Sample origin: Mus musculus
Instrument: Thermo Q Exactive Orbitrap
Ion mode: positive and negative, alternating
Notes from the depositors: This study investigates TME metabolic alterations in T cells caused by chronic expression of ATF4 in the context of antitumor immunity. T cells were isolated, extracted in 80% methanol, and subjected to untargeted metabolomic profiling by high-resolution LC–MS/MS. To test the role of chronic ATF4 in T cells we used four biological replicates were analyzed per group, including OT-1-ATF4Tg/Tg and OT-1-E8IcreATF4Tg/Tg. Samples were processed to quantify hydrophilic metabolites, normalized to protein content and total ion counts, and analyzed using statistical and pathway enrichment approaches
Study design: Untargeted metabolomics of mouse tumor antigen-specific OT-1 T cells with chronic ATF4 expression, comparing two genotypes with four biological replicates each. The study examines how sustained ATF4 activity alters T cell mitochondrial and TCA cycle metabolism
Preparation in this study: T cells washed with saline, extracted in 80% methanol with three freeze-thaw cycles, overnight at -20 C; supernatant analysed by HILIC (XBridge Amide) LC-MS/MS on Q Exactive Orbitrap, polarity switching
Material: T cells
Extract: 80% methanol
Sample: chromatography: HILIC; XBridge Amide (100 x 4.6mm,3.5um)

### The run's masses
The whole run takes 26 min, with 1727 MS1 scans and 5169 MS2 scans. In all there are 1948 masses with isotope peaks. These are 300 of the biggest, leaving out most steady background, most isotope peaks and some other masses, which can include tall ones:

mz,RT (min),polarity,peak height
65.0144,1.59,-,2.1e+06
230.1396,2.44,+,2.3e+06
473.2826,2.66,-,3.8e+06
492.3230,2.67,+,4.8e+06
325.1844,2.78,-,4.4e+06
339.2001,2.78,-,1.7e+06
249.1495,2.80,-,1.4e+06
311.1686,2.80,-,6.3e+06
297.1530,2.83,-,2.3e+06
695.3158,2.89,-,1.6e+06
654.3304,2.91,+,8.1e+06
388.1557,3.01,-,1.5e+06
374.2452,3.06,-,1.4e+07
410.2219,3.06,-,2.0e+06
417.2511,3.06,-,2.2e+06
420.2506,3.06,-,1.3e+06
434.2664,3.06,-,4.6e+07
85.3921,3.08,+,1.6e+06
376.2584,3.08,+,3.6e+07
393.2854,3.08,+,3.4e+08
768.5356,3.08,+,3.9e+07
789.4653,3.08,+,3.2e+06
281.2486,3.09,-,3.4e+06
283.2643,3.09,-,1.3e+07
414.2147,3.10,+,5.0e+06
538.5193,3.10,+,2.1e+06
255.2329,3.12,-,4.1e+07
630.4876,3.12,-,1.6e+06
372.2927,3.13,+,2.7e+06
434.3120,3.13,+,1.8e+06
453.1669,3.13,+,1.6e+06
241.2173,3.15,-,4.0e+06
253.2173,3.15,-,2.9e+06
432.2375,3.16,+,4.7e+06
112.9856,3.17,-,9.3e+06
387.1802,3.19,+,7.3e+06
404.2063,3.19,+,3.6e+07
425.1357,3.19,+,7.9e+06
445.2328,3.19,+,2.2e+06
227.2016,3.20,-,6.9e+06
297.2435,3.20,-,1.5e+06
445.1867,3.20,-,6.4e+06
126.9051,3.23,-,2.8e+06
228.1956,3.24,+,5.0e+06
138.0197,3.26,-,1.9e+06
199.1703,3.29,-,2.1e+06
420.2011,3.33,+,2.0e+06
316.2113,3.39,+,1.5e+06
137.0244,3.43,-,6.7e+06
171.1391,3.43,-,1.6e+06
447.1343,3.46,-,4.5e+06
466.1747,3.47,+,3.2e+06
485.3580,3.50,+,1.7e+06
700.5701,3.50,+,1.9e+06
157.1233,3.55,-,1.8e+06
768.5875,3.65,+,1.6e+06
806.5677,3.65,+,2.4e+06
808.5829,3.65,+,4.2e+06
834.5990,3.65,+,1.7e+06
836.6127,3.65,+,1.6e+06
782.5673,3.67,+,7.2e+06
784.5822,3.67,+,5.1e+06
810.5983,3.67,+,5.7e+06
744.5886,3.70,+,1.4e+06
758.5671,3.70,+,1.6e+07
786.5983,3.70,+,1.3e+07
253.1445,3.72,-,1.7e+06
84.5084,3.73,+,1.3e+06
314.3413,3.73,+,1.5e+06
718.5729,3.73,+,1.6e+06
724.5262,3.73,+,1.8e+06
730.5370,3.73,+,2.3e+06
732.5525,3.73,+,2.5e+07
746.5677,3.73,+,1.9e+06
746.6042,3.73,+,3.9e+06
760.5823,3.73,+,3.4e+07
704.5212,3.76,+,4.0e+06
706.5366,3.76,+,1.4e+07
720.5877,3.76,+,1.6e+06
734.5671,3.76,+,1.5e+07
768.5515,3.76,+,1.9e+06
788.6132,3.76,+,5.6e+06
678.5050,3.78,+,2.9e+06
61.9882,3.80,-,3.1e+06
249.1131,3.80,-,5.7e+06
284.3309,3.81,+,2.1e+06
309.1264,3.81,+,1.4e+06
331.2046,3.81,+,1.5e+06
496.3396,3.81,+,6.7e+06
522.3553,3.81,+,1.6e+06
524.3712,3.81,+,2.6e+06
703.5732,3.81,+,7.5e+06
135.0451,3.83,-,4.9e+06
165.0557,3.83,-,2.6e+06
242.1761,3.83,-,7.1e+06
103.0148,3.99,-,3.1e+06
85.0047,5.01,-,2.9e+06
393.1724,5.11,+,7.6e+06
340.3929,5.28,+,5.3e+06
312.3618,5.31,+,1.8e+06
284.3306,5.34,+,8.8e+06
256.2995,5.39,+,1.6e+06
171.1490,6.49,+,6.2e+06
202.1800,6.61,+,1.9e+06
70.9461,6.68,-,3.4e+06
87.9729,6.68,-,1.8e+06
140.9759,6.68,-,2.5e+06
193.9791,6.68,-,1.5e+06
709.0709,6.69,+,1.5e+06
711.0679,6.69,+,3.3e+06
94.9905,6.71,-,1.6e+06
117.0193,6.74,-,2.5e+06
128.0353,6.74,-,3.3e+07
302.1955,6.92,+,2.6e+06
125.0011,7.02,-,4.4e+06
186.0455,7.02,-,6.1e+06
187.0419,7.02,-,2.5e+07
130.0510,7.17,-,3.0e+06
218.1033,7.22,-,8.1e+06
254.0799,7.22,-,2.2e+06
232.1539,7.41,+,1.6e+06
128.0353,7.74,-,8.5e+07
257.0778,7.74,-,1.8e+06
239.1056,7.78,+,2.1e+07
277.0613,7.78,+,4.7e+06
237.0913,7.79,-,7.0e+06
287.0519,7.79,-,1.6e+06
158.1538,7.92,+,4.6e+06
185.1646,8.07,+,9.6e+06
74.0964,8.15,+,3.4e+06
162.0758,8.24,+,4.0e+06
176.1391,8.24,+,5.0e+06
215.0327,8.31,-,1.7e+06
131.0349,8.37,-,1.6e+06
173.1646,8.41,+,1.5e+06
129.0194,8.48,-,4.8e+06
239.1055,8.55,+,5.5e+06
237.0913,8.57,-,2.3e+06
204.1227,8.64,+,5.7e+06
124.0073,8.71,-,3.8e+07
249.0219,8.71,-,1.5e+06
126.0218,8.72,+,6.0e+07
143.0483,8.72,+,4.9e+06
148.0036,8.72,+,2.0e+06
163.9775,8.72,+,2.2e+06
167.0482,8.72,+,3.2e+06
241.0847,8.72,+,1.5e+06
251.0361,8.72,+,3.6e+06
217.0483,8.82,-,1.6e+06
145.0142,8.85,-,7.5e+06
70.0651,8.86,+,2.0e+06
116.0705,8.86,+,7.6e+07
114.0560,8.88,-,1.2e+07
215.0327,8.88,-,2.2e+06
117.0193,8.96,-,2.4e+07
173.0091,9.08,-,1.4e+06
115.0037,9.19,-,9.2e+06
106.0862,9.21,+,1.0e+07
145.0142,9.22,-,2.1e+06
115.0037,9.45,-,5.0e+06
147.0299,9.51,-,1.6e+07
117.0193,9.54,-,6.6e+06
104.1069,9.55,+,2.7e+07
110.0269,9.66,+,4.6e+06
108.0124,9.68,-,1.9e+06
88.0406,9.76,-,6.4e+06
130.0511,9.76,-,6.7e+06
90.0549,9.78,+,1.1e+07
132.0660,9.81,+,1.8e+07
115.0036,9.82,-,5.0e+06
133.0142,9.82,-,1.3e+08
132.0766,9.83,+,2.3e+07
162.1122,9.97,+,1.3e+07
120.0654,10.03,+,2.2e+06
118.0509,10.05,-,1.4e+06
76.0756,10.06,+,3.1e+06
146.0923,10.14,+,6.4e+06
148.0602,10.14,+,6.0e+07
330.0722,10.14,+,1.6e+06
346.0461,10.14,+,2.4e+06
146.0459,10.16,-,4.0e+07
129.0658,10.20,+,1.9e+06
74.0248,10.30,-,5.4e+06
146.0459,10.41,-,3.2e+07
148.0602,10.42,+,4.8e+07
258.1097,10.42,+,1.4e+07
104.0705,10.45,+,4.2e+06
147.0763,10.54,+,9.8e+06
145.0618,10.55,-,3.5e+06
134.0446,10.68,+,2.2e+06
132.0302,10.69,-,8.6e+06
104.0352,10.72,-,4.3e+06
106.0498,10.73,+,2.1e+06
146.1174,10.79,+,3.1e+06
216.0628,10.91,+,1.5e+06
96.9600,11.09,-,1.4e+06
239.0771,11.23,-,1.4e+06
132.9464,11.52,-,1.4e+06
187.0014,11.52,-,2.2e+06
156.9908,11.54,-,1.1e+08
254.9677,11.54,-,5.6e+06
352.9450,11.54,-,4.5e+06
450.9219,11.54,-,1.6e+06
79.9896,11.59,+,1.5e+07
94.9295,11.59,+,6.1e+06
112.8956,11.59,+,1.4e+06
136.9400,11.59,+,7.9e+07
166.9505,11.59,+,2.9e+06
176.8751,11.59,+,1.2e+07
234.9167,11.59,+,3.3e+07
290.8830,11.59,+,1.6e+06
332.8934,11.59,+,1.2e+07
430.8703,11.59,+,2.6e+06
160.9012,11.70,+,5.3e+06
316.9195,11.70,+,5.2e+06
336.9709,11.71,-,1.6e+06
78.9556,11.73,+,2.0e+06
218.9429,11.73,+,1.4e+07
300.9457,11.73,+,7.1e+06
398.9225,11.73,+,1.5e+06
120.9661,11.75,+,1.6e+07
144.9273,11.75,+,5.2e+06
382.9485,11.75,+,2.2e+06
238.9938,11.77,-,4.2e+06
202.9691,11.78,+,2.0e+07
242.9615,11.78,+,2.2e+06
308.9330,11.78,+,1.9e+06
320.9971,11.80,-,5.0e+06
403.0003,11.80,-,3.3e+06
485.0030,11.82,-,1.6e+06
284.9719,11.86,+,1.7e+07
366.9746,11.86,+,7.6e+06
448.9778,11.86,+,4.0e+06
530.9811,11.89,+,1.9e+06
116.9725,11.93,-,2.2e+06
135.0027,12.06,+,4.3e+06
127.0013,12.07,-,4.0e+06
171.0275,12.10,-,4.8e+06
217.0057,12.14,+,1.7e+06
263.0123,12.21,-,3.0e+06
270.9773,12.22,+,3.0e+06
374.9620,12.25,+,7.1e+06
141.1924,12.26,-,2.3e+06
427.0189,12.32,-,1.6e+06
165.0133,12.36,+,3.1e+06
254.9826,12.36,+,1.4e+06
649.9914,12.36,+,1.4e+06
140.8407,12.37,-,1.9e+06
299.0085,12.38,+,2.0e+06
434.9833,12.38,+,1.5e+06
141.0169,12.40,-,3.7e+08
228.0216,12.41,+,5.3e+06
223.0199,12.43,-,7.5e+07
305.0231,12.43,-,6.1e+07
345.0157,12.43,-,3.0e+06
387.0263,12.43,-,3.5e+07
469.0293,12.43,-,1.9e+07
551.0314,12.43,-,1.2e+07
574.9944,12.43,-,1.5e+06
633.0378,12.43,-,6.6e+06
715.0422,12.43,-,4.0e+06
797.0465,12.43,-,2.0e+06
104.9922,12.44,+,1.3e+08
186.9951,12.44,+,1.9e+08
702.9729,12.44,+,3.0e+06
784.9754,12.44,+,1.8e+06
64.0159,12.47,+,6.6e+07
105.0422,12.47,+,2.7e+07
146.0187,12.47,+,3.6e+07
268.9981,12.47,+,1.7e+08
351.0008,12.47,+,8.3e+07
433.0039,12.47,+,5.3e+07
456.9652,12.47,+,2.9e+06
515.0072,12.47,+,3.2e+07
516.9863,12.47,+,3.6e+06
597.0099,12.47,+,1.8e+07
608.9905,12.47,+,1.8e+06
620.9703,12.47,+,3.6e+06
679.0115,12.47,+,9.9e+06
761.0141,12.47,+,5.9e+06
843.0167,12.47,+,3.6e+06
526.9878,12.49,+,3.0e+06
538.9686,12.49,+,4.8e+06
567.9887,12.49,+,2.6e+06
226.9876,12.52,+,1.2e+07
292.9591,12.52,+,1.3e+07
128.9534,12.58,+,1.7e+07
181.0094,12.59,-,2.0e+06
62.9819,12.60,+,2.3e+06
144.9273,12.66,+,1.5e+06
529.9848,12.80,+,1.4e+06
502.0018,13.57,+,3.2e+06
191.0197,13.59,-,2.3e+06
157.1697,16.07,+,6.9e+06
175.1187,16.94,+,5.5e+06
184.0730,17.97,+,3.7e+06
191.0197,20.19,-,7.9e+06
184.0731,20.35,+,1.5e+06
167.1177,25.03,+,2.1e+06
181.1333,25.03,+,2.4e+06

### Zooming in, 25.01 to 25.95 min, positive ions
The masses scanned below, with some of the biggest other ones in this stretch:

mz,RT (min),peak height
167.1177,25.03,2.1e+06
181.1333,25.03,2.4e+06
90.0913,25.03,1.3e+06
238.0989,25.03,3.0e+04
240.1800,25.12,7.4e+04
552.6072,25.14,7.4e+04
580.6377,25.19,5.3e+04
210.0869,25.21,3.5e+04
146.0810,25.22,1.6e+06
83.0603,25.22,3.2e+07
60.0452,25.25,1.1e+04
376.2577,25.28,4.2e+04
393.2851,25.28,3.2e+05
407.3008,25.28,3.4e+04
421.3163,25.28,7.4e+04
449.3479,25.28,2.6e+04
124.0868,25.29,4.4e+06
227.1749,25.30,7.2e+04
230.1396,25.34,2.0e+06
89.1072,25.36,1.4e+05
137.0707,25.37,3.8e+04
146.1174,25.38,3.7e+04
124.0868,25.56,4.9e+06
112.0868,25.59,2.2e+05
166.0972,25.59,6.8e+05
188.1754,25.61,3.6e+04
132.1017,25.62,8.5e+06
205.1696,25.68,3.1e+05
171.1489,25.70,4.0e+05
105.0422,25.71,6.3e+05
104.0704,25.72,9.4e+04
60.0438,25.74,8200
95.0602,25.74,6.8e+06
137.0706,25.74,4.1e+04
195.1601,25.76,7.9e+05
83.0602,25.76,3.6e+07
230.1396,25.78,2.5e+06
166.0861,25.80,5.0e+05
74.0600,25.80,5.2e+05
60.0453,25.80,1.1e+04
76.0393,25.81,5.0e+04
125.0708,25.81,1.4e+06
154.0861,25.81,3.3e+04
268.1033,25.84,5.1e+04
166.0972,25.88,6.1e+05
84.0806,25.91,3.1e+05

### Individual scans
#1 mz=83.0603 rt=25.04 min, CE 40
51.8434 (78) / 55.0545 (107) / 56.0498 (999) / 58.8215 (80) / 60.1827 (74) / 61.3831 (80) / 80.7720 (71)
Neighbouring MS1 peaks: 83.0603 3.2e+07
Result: Likely formula C4H6N2 ([M+H]+, ion C4H7N2+). This scan alone may not settle the call. (p = 0.73).
Fragment ions: 56.0498 = C3H6N+ (loss of HCN)
Possible structures for C4H6N2 [M+H]+ (probability): Fomepizole, Cc1cn[nH]c1, p=31%; 1-Methylimidazole, Cn1ccnc1, p=6%; 2-Methylimidazole, Cc1ncc[nH]1, p=4%; other, p=59%

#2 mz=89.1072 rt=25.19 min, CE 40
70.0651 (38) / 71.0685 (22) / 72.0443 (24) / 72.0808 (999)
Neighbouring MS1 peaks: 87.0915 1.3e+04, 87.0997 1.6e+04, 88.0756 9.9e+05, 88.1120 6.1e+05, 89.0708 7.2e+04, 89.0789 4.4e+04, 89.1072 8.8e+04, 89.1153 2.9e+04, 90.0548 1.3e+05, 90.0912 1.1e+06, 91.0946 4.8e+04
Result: [M+H]+ of C4H12N2; best candidate, uncertain: Putrescine, NCCCCN. (p = 0.67) Likely class: Organonitrogen compounds. The spectrum may be mixed.
Fragment ions: 72.0808 = C4H10N+ (loss of NH3)
Possible structures for C4H12N2 [M+H]+ (probability): Putrescine, NCCCCN, p=67%; other, p=33%

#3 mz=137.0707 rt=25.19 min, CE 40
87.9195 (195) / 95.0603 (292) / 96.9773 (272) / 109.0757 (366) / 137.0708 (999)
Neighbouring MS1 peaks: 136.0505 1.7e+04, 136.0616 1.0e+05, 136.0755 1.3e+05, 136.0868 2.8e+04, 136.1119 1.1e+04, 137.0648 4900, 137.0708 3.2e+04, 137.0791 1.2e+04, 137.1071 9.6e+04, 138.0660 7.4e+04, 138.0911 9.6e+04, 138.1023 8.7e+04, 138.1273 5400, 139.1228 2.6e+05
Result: The ion is C7H9N2O+. (p = 1.00).
Fragment ions: 137.0708 = C7H9N2O+ (precursor); 109.0757 = C6H9N2+ (loss of CO); 95.0603 = C5H7N2+ (loss of C2H2O)

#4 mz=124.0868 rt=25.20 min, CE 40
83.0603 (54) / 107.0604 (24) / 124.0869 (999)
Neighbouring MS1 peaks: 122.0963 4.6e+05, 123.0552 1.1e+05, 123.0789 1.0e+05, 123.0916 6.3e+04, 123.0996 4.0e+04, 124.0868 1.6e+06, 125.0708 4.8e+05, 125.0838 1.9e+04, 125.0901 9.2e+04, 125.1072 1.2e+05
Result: The ion is C6H10N3+. This scan alone may not settle the call. (p = 0.98).
Fragment ions: 124.0869 = C6H10N3+ (precursor); 107.0604 = C6H7N2+ (loss of NH3); 83.0603 = C4H7N2+ (loss of C2H3N)

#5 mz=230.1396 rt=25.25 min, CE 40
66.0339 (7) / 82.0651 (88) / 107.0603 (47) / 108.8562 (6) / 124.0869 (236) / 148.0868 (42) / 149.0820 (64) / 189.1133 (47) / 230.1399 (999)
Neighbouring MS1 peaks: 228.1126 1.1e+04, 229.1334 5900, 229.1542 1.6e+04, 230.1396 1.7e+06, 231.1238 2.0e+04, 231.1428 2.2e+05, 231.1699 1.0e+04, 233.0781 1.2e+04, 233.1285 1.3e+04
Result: The ion is C12H16N5+. (p = 0.94). Likely class: Diazines.
Fragment ions: 230.1399 = C12H16N5+ (precursor); 189.1133 = C10H13N4+ (loss of C2H3N); 149.0820 = C7H9N4+ (loss of C5H7N); 148.0868 = C8H10N3+ (loss of C4H6N2); 124.0869 = C6H10N3+; 107.0603 = C6H7N2+; 82.0651 = C5H8N+

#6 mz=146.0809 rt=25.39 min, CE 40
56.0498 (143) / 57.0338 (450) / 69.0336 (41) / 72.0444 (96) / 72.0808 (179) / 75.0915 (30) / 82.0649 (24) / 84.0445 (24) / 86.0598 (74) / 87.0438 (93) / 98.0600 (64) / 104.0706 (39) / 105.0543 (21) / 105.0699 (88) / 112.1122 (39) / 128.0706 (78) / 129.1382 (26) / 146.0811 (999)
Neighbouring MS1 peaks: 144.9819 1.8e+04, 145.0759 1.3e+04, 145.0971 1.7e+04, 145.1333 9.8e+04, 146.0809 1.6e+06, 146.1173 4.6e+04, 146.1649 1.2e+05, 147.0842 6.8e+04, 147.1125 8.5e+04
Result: Likely formula C6H11NO3 ([M+H]+, ion C6H12NO3+). (p = 0.85).
Fragment ions: 146.0811 = C6H12NO3+ (precursor); 128.0706 = C6H10NO2+ (loss of H2O); 105.0543 = C4H9O3+ (loss of C2H3N); 104.0706 = C4H10NO2+ (loss of C2H2O); 98.0600 = C5H8NO+ (loss of CH4O2); 87.0438 = C4H7O2+ (loss of C2H5NO); 86.0598 = C4H8NO+ (loss of C2H4O2); 84.0445 = C4H6NO+ (loss of C2H6O2); 82.0649 = C5H8N+ (loss of CH2O2 + H2O); 72.0808 = C4H10N+ (loss of C2H2O3); 72.0444 = C3H6NO+ (loss of C3H6O2); 69.0336 = C4H5O+ (loss of C2H7NO2); 57.0338 = C3H5O+ (loss of C3H7NO2); 56.0498 = C3H6N+ (loss of C3H6O3)

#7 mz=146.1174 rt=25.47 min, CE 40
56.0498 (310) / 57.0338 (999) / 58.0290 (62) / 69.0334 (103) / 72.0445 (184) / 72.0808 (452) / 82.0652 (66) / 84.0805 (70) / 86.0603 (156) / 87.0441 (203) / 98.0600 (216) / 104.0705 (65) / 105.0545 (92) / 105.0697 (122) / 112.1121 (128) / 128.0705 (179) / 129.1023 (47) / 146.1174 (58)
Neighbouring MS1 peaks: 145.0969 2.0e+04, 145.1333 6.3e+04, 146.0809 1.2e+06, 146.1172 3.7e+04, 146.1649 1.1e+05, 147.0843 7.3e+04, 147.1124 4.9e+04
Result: The ion is C7H16NO2+. (p = 1.00).
Fragment ions: 146.1174 = C7H16NO2+ (precursor); 104.0705 = C4H10NO2+ (loss of C3H6); 98.0600 = C5H8NO+; 87.0441 = C4H7O2+ (loss of C3H9N); 86.0603 = C4H8NO+ (loss of C3H8O); 84.0805 = C5H10N+ (loss of C2H6O2); 82.0652 = C5H8N+; 72.0808 = C4H10N+ (loss of C3H6O2); 72.0445 = C3H6NO+ (loss of C4H10O); 69.0334 = C4H5O+; 58.0290 = C2H4NO+ (loss of C5H12O); 57.0338 = C3H5O+ (loss of C4H11NO); 56.0498 = C3H6N+ (loss of C4H10O2)

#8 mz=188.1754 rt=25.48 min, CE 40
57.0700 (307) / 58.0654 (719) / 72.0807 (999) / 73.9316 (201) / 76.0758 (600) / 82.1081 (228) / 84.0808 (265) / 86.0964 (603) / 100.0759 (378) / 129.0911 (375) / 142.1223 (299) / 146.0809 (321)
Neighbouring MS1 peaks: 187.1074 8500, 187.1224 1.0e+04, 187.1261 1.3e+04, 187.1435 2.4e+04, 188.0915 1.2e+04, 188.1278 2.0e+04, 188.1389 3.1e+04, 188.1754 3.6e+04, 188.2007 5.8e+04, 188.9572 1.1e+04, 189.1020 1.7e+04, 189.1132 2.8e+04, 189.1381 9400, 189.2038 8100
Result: The ion is C9H22N3O+. (p = 1.00).
Fragment ions: 142.1223 = C8H16NO+ (loss of CH6N2); 100.0759 = C5H10NO+ (loss of C4H12N2); 86.0964 = C5H12N+; 84.0808 = C5H10N+; 76.0758 = C3H10NO+; 72.0807 = C4H10N+; 58.0654 = C3H8N+; 57.0700 = C4H9+

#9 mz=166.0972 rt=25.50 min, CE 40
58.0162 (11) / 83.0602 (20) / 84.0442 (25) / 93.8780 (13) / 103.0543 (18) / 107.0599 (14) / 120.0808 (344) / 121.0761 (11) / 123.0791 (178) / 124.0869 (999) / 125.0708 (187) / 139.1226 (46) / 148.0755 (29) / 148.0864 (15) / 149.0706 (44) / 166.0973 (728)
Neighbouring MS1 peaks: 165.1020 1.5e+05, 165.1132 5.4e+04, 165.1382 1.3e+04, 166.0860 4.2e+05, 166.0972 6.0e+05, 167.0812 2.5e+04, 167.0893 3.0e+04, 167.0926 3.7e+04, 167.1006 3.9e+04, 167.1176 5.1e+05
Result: Likely formula C8H11N3O ([M+H]+, ion C8H12N3O+). (p = 0.85).
Fragment ions: 166.0973 = C8H12N3O+ (precursor); 149.0706 = C8H9N2O+ (loss of NH3); 125.0708 = C6H9N2O+ (loss of C2H3N); 124.0869 = C6H10N3+ (loss of C2H2O); 123.0791 = C6H9N3+•

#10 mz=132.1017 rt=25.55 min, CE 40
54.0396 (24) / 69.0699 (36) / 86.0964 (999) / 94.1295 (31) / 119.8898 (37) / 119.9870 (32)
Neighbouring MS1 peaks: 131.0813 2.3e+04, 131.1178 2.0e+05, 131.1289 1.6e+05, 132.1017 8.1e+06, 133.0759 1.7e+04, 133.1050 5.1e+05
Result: [M+H]+ of C6H13NO2; a weak lead is Leucine, CC(C)CC(N)C(=O)O or something close to it. (p = 0.52). Likely class: Carboxylic acids and derivatives.
Fragment ions: 86.0964 = C5H12N+ (loss of CH2O2)

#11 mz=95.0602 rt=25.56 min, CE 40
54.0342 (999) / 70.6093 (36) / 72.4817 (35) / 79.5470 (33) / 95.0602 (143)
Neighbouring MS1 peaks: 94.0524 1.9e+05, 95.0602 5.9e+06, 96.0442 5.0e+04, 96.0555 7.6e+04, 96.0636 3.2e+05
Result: The ion is C5H7N2+. This scan alone may not settle the call. (p = 0.98).
Fragment ions: 95.0602 = C5H7N2+ (precursor); 54.0342 = C3H4N+ (loss of C2H3N)

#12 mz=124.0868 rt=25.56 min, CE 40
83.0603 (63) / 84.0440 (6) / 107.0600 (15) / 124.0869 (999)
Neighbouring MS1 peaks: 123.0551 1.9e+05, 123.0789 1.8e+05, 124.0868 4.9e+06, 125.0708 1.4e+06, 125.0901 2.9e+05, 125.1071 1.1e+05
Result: The ion is C6H10N3+. (p = 1.00).
Fragment ions: 124.0869 = C6H10N3+ (precursor); 107.0600 = C6H7N2+ (loss of NH3); 83.0603 = C4H7N2+ (loss of C2H3N)

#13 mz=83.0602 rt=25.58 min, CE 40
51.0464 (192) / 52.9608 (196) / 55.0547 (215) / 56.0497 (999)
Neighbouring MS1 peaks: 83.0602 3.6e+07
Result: Likely formula C4H6N2 ([M+H]+, ion C4H7N2+). (p = 0.78).
Fragment ions: 56.0497 = C3H6N+ (loss of HCN)
Possible structures for C4H6N2 [M+H]+ (probability): Fomepizole, Cc1cn[nH]c1, p=18%; 1-Methylimidazole, Cn1ccnc1, p=6%; 4-methylimidazole, Cc1cnc[nH]1, p=5%; other, p=71%

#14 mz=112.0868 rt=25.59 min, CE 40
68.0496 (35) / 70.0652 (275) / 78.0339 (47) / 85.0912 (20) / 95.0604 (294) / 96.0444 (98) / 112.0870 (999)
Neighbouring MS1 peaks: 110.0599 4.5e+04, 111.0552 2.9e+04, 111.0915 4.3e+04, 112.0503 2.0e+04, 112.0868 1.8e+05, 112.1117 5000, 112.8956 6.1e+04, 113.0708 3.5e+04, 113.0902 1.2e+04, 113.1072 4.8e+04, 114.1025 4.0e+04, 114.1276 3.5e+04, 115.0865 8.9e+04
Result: Likely formula C5H9N3 ([M+H]+, ion C5H10N3+). (p = 0.73).
Fragment ions: 112.0870 = C5H10N3+ (precursor); 95.0604 = C5H7N2+ (loss of NH3); 70.0652 = C4H8N+ (loss of CH2N2); 68.0496 = C4H6N+ (loss of CH4N2)
Possible structures for C5H9N3 [M+H]+ (probability): 2,5-dihydropyrrole-1-carboximidamide, N=C(N)N1CC=CC1, p=17%; 5-imino-3,4-dihydro-2H-pyridin-6-amine, N=C1CCCN=C1N, p=6%; other, p=77%

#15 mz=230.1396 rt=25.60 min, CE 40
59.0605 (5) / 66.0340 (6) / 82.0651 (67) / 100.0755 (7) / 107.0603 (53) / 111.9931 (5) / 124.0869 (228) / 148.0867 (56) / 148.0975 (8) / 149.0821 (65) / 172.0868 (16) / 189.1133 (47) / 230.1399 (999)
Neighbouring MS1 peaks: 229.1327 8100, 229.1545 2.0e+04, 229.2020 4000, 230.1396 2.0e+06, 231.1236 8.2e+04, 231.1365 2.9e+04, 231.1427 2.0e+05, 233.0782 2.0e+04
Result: The ion is C12H16N5+. (p = 0.94). Likely class: Diazines.
Fragment ions: 230.1399 = C12H16N5+ (precursor); 189.1133 = C10H13N4+ (loss of C2H3N); 172.0868 = C10H10N3+ (loss of C2H6N2); 149.0821 = C7H9N4+ (loss of C5H7N); 148.0867 = C8H10N3+ (loss of C4H6N2); 124.0869 = C6H10N3+; 107.0603 = C6H7N2+; 82.0651 = C5H8N+

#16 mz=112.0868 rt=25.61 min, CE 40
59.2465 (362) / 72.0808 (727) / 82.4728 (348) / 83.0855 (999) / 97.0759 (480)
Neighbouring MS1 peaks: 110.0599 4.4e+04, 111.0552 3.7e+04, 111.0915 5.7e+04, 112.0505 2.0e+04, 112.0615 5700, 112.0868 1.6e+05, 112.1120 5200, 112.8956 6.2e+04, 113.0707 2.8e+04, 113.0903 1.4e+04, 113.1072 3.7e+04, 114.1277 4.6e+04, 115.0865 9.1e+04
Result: Likely formula C5H9N3 ([M+H]+, ion C5H10N3+). Some main peaks are unassigned, so the spectrum may be mixed.

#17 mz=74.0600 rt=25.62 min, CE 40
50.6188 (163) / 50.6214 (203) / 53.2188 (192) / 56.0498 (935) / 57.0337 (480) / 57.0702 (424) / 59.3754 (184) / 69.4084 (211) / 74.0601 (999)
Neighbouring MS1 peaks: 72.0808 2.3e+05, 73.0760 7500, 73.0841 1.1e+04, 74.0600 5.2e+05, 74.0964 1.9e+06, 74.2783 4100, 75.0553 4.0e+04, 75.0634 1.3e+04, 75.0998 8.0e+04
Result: [M+H]+ of C3H7NO; best candidate, uncertain: Aminoacetone, CC(=O)CN. (p = 0.51) The spectrum may be mixed.
Fragment ions: 74.0601 = C3H8NO+ (precursor); 57.0337 = C3H5O+ (loss of NH3); 56.0498 = C3H6N+ (loss of H2O)
Possible structures for C3H7NO [M+H]+ (probability): Aminoacetone, CC(=O)CN, p=51%; other, p=49%

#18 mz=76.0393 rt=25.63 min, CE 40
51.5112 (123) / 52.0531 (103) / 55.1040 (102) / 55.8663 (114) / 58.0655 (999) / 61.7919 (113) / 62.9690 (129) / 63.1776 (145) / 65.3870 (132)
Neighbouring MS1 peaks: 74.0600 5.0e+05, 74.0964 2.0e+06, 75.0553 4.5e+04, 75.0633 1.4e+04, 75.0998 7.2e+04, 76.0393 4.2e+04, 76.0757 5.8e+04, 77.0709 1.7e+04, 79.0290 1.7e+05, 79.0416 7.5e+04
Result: Ion formula probably C2H6NO2+. Some main peaks are unassigned, so the spectrum may be mixed. The spectrum may be mixed.

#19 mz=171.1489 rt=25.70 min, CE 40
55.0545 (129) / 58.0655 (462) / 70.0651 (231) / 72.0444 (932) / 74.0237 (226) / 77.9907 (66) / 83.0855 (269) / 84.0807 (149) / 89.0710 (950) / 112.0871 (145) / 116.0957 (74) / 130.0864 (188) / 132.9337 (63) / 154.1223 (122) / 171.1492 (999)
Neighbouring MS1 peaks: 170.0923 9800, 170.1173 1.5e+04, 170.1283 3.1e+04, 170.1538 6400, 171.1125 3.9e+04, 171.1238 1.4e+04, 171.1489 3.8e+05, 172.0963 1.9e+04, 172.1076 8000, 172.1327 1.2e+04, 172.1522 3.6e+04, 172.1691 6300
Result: Likely formula C9H18N2O ([M+H]+, ion C9H19N2O+). (p = 0.86).
Fragment ions: 171.1492 = C9H19N2O+ (precursor); 154.1223 = C9H16NO+ (loss of NH3); 89.0710 = C3H9N2O+ (loss of C6H10); 84.0807 = C5H10N+ (loss of C4H9NO); 83.0855 = C6H11+ (loss of C3H8N2O); 72.0444 = C3H6NO+ (loss of C6H13N); 70.0651 = C4H8N+; 58.0655 = C3H8N+; 55.0545 = C4H7+
Possible structures for C9H18N2O [M+H]+ (probability): 3-Cyclohexyl-1,1-dimethylurea, CN(C)C(=O)NC1CCCCC1, p=27%; other, p=73%

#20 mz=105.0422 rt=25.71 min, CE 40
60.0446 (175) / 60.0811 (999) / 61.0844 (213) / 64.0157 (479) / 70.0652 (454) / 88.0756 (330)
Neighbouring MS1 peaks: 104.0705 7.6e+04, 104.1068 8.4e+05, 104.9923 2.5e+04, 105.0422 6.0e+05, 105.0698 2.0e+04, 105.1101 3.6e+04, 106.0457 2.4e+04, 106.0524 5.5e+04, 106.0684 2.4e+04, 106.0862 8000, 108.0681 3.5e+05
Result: The ion is C4H6N2Na+. Another ion of the same compound would help confirm this.

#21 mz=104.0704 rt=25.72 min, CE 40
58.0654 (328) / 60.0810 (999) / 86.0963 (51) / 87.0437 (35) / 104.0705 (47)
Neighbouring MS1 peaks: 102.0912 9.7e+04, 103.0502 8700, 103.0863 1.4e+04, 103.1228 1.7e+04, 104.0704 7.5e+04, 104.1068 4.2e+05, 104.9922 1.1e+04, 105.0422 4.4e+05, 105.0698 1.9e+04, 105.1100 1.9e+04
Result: Likely formula C4H9NO2 ([M+H]+, ion C4H10NO2+). (p = 0.74) The spectrum may be mixed.
Fragment ions: 104.0705 = C4H10NO2+ (precursor); 60.0810 = C3H10N+ (loss of CO2); 58.0654 = C3H8N+ (loss of CH2O2)

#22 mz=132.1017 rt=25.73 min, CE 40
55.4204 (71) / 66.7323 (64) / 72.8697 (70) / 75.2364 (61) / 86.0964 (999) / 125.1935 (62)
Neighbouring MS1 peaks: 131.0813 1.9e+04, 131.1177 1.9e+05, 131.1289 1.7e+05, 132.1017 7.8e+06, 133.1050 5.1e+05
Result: Likely formula C6H13NO2 ([M+H]+, ion C6H14NO2+). (p = 0.77). Likely class: Carboxylic acids and derivatives. This scan alone may not settle the call.
Fragment ions: 86.0964 = C5H12N+ (loss of CH2O2)
Possible structures for C6H13NO2 [M+H]+ (probability): Leucine, CC(C)CC(N)C(=O)O, p=32%; Isoleucine, CCC(C)C(N)C(=O)O, p=7%; other, p=61%

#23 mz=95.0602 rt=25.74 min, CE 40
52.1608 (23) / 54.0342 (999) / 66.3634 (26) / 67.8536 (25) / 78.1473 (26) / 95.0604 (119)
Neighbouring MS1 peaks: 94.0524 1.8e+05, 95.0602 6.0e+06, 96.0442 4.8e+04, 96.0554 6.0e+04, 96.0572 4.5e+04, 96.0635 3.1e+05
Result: The ion is C5H7N2+. This scan alone may not settle the call. (p = 0.97).
Fragment ions: 95.0604 = C5H7N2+ (precursor); 54.0342 = C3H4N+ (loss of C2H3N)

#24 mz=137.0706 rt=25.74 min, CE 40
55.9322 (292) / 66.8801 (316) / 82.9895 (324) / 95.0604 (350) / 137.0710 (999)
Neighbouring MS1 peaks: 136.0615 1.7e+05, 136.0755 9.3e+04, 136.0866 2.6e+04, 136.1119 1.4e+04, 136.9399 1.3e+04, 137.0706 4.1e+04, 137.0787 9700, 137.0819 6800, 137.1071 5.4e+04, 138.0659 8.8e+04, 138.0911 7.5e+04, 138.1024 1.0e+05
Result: The ion is C7H9N2O+. The spectrum may be mixed.

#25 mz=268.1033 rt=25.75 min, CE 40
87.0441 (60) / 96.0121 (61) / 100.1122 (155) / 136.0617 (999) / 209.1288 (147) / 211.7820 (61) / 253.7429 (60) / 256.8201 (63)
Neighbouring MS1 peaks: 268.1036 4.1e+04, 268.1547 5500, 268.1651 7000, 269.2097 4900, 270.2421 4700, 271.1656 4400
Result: Likely formula C10H13N5O4 ([M+H]+, ion C10H14N5O4+). (p = 0.74).
Fragment ions: 136.0617 = C5H6N5+; 87.0441 = C4H7O2+
Possible structures for C10H13N5O4 [M+H]+ (probability): Adenosine, Nc1ncnc2c1ncn2C1OC(CO)C(O)C1O, p=21%; 2-(hydroxymethyl)-5-(2-imino-1H-purin-9-yl)oxolane-3,4-diol, N=c1nc2c(c[nH]1)ncn2C1OC(CO)C(O)C1O, p=4%; other, p=75%

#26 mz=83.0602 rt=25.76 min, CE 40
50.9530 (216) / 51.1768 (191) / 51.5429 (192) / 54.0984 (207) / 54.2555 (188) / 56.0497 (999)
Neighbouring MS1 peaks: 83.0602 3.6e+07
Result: Likely formula C4H6N2 ([M+H]+, ion C4H7N2+). (p = 0.75).
Fragment ions: 56.0497 = C3H6N+ (loss of HCN)
Possible structures for C4H6N2 [M+H]+ (probability): Fomepizole, Cc1cn[nH]c1, p=14%; 2-(aziridin-1-yl)acetonitrile, N#CCN1CC1, p=4%; 4-methylimidazole, Cc1cnc[nH]1, p=3%; 2-aminobut-3-enenitrile, C=CC(N)C#N, p=3%; other, p=76%

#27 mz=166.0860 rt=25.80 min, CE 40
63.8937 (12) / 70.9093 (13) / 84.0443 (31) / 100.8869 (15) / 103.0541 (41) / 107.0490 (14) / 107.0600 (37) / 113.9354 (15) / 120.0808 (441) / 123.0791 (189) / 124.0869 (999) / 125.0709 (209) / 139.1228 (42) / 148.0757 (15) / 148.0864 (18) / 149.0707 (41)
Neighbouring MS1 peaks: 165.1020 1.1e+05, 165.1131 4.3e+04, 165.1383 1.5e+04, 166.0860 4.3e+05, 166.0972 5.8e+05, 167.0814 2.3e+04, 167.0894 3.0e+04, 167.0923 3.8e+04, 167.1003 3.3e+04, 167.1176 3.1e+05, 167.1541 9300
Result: Likely Phenylalanine, NC(Cc1ccccc1)C(=O)O (C9H11NO2, [M+H]+). The spectrum may be mixed.

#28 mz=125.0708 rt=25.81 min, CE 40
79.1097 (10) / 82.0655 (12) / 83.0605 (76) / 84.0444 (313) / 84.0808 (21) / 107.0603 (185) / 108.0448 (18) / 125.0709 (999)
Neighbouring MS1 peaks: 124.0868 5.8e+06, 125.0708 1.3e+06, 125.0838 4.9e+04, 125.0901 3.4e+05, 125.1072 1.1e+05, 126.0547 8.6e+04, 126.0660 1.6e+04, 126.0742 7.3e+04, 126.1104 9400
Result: The ion is C6H9N2O+. (p = 1.00).
Fragment ions: 125.0709 = C6H9N2O+ (precursor); 108.0448 = C6H6NO+ (loss of NH3); 107.0603 = C6H7N2+ (loss of H2O); 84.0444 = C4H6NO+ (loss of C2H3N); 83.0605 = C4H7N2+ (loss of C2H2O)

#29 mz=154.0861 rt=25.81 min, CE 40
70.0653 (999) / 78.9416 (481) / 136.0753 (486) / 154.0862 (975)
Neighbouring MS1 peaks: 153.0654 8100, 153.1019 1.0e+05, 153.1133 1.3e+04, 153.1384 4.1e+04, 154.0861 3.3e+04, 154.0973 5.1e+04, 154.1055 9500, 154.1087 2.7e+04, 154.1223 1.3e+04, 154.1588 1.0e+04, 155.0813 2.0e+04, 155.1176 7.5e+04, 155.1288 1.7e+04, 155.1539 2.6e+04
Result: The ion is C8H12NO2+. (p = 0.99).
Fragment ions: 154.0862 = C8H12NO2+ (precursor); 136.0753 = C8H10NO+ (loss of H2O); 70.0653 = C4H8N+ (loss of C4H4O2)

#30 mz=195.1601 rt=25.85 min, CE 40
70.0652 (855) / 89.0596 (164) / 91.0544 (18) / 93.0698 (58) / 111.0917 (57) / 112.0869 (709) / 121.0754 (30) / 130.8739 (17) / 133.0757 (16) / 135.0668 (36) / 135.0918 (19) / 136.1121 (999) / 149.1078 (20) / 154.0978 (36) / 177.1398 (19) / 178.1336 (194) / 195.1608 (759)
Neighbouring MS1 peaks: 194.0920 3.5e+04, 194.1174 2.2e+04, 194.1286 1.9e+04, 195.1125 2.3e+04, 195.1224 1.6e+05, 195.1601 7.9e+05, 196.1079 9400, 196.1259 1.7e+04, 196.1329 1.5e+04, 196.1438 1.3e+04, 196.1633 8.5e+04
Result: Likely formula C10H18N4 ([M+H]+, ion C10H19N4+). (p = 0.76).
Fragment ions: 195.1608 = C10H19N4+ (precursor); 178.1336 = C10H16N3+ (loss of NH3); 136.1121 = C9H14N+ (loss of CH5N3); 112.0869 = C5H10N3+ (loss of C5H9N); 111.0917 = C6H11N2+ (loss of C4H8N2); 93.0698 = C7H9+; 70.0652 = C4H8N+

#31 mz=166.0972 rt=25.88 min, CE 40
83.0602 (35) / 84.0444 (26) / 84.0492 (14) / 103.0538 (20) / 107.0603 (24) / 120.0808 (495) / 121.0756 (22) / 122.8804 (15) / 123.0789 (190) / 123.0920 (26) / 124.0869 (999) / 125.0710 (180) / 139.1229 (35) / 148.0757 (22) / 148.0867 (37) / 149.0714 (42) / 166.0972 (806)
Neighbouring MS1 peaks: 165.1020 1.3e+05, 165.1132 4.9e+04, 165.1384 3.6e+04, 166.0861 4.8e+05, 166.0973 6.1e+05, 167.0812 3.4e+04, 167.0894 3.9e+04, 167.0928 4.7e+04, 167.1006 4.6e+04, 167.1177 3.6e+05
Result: Likely formula C8H11N3O ([M+H]+, ion C8H12N3O+). (p = 0.84).
Fragment ions: 166.0972 = C8H12N3O+ (precursor); 149.0714 = C8H9N2O+ (loss of NH3); 125.0710 = C6H9N2O+ (loss of C2H3N); 124.0869 = C6H10N3+ (loss of C2H2O); 123.0789 = C6H9N3+•

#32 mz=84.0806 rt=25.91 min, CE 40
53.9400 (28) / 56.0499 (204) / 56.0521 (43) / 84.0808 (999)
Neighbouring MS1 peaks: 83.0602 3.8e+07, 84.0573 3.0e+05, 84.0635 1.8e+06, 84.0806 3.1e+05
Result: The ion is C5H10N+. Possibly formed in the source. (p = 1.00).
Fragment ions: 84.0808 = C5H10N+ (precursor); 56.0499 = C3H6N+ (loss of C2H4)

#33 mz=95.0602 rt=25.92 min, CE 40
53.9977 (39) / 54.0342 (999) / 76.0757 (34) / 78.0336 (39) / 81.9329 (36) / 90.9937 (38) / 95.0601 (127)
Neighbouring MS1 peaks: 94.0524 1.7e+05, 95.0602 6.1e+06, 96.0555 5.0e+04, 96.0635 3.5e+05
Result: The ion is C5H7N2+. (p = 0.98).
Fragment ions: 95.0601 = C5H7N2+ (precursor); 54.0342 = C3H4N+ (loss of C2H3N)

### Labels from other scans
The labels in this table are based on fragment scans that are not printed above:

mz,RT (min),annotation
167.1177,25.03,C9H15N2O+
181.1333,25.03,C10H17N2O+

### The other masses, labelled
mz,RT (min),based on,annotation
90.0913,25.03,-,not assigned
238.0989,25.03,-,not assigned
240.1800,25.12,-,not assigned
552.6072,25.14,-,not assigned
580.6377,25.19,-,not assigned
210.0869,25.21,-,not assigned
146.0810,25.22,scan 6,probably C6H11NO3 [M+H]+
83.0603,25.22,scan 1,probably C4H6N2 [M+H]+
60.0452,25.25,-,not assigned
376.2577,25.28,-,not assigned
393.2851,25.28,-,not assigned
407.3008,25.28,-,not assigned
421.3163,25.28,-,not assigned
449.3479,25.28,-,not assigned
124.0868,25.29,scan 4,probably C6H10N3+
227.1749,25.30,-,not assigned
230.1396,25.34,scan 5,C12H16N5+
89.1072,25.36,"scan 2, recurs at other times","tentatively Putrescine, C4H12N2 [M+H]+ (the spectrum may be mixed) (perhaps background, or a peak's tail)"
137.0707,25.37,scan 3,C7H9N2O+
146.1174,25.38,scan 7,C7H16NO2+
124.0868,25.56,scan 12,C6H10N3+
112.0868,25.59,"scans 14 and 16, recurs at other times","probably C5H9N3 [M+H]+ (perhaps background, or a peak's tail)"
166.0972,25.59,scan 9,probably C8H11N3O [M+H]+
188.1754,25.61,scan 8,C9H22N3O+
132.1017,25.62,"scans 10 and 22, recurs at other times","tentatively Leucine or an isomer, C6H13NO2 [M+H]+ (perhaps background, or a peak's tail)"
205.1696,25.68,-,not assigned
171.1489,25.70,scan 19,probably C9H18N2O [M+H]+
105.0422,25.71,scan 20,probably C4H6N2Na+
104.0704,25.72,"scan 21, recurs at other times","probably C4H9NO2 [M+H]+ (the spectrum may be mixed) (perhaps background, or a peak's tail)"
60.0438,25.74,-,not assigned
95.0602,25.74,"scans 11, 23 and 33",probably C5H7N2+
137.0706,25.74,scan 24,probably C7H9N2O+ (the spectrum may be mixed)
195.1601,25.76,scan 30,probably C10H18N4 [M+H]+
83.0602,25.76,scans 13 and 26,probably C4H6N2 [M+H]+
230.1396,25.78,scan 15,C12H16N5+
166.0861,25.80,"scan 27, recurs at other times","likely Phenylalanine, C9H11NO2 [M+H]+ (the spectrum may be mixed) (perhaps background, or a peak's tail)"
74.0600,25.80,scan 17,"tentatively Aminoacetone, C3H7NO [M+H]+ (the spectrum may be mixed)"
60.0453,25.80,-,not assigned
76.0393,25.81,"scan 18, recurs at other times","tentatively C2H6NO2+ (the spectrum may be mixed) (perhaps background, or a peak's tail)"
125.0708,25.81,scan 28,C6H9N2O+
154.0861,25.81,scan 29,C8H12NO2+
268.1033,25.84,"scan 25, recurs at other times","probably C10H13N5O4 [M+H]+ (perhaps background, or a peak's tail)"
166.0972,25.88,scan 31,probably C8H11N3O [M+H]+
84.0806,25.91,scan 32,C5H10N+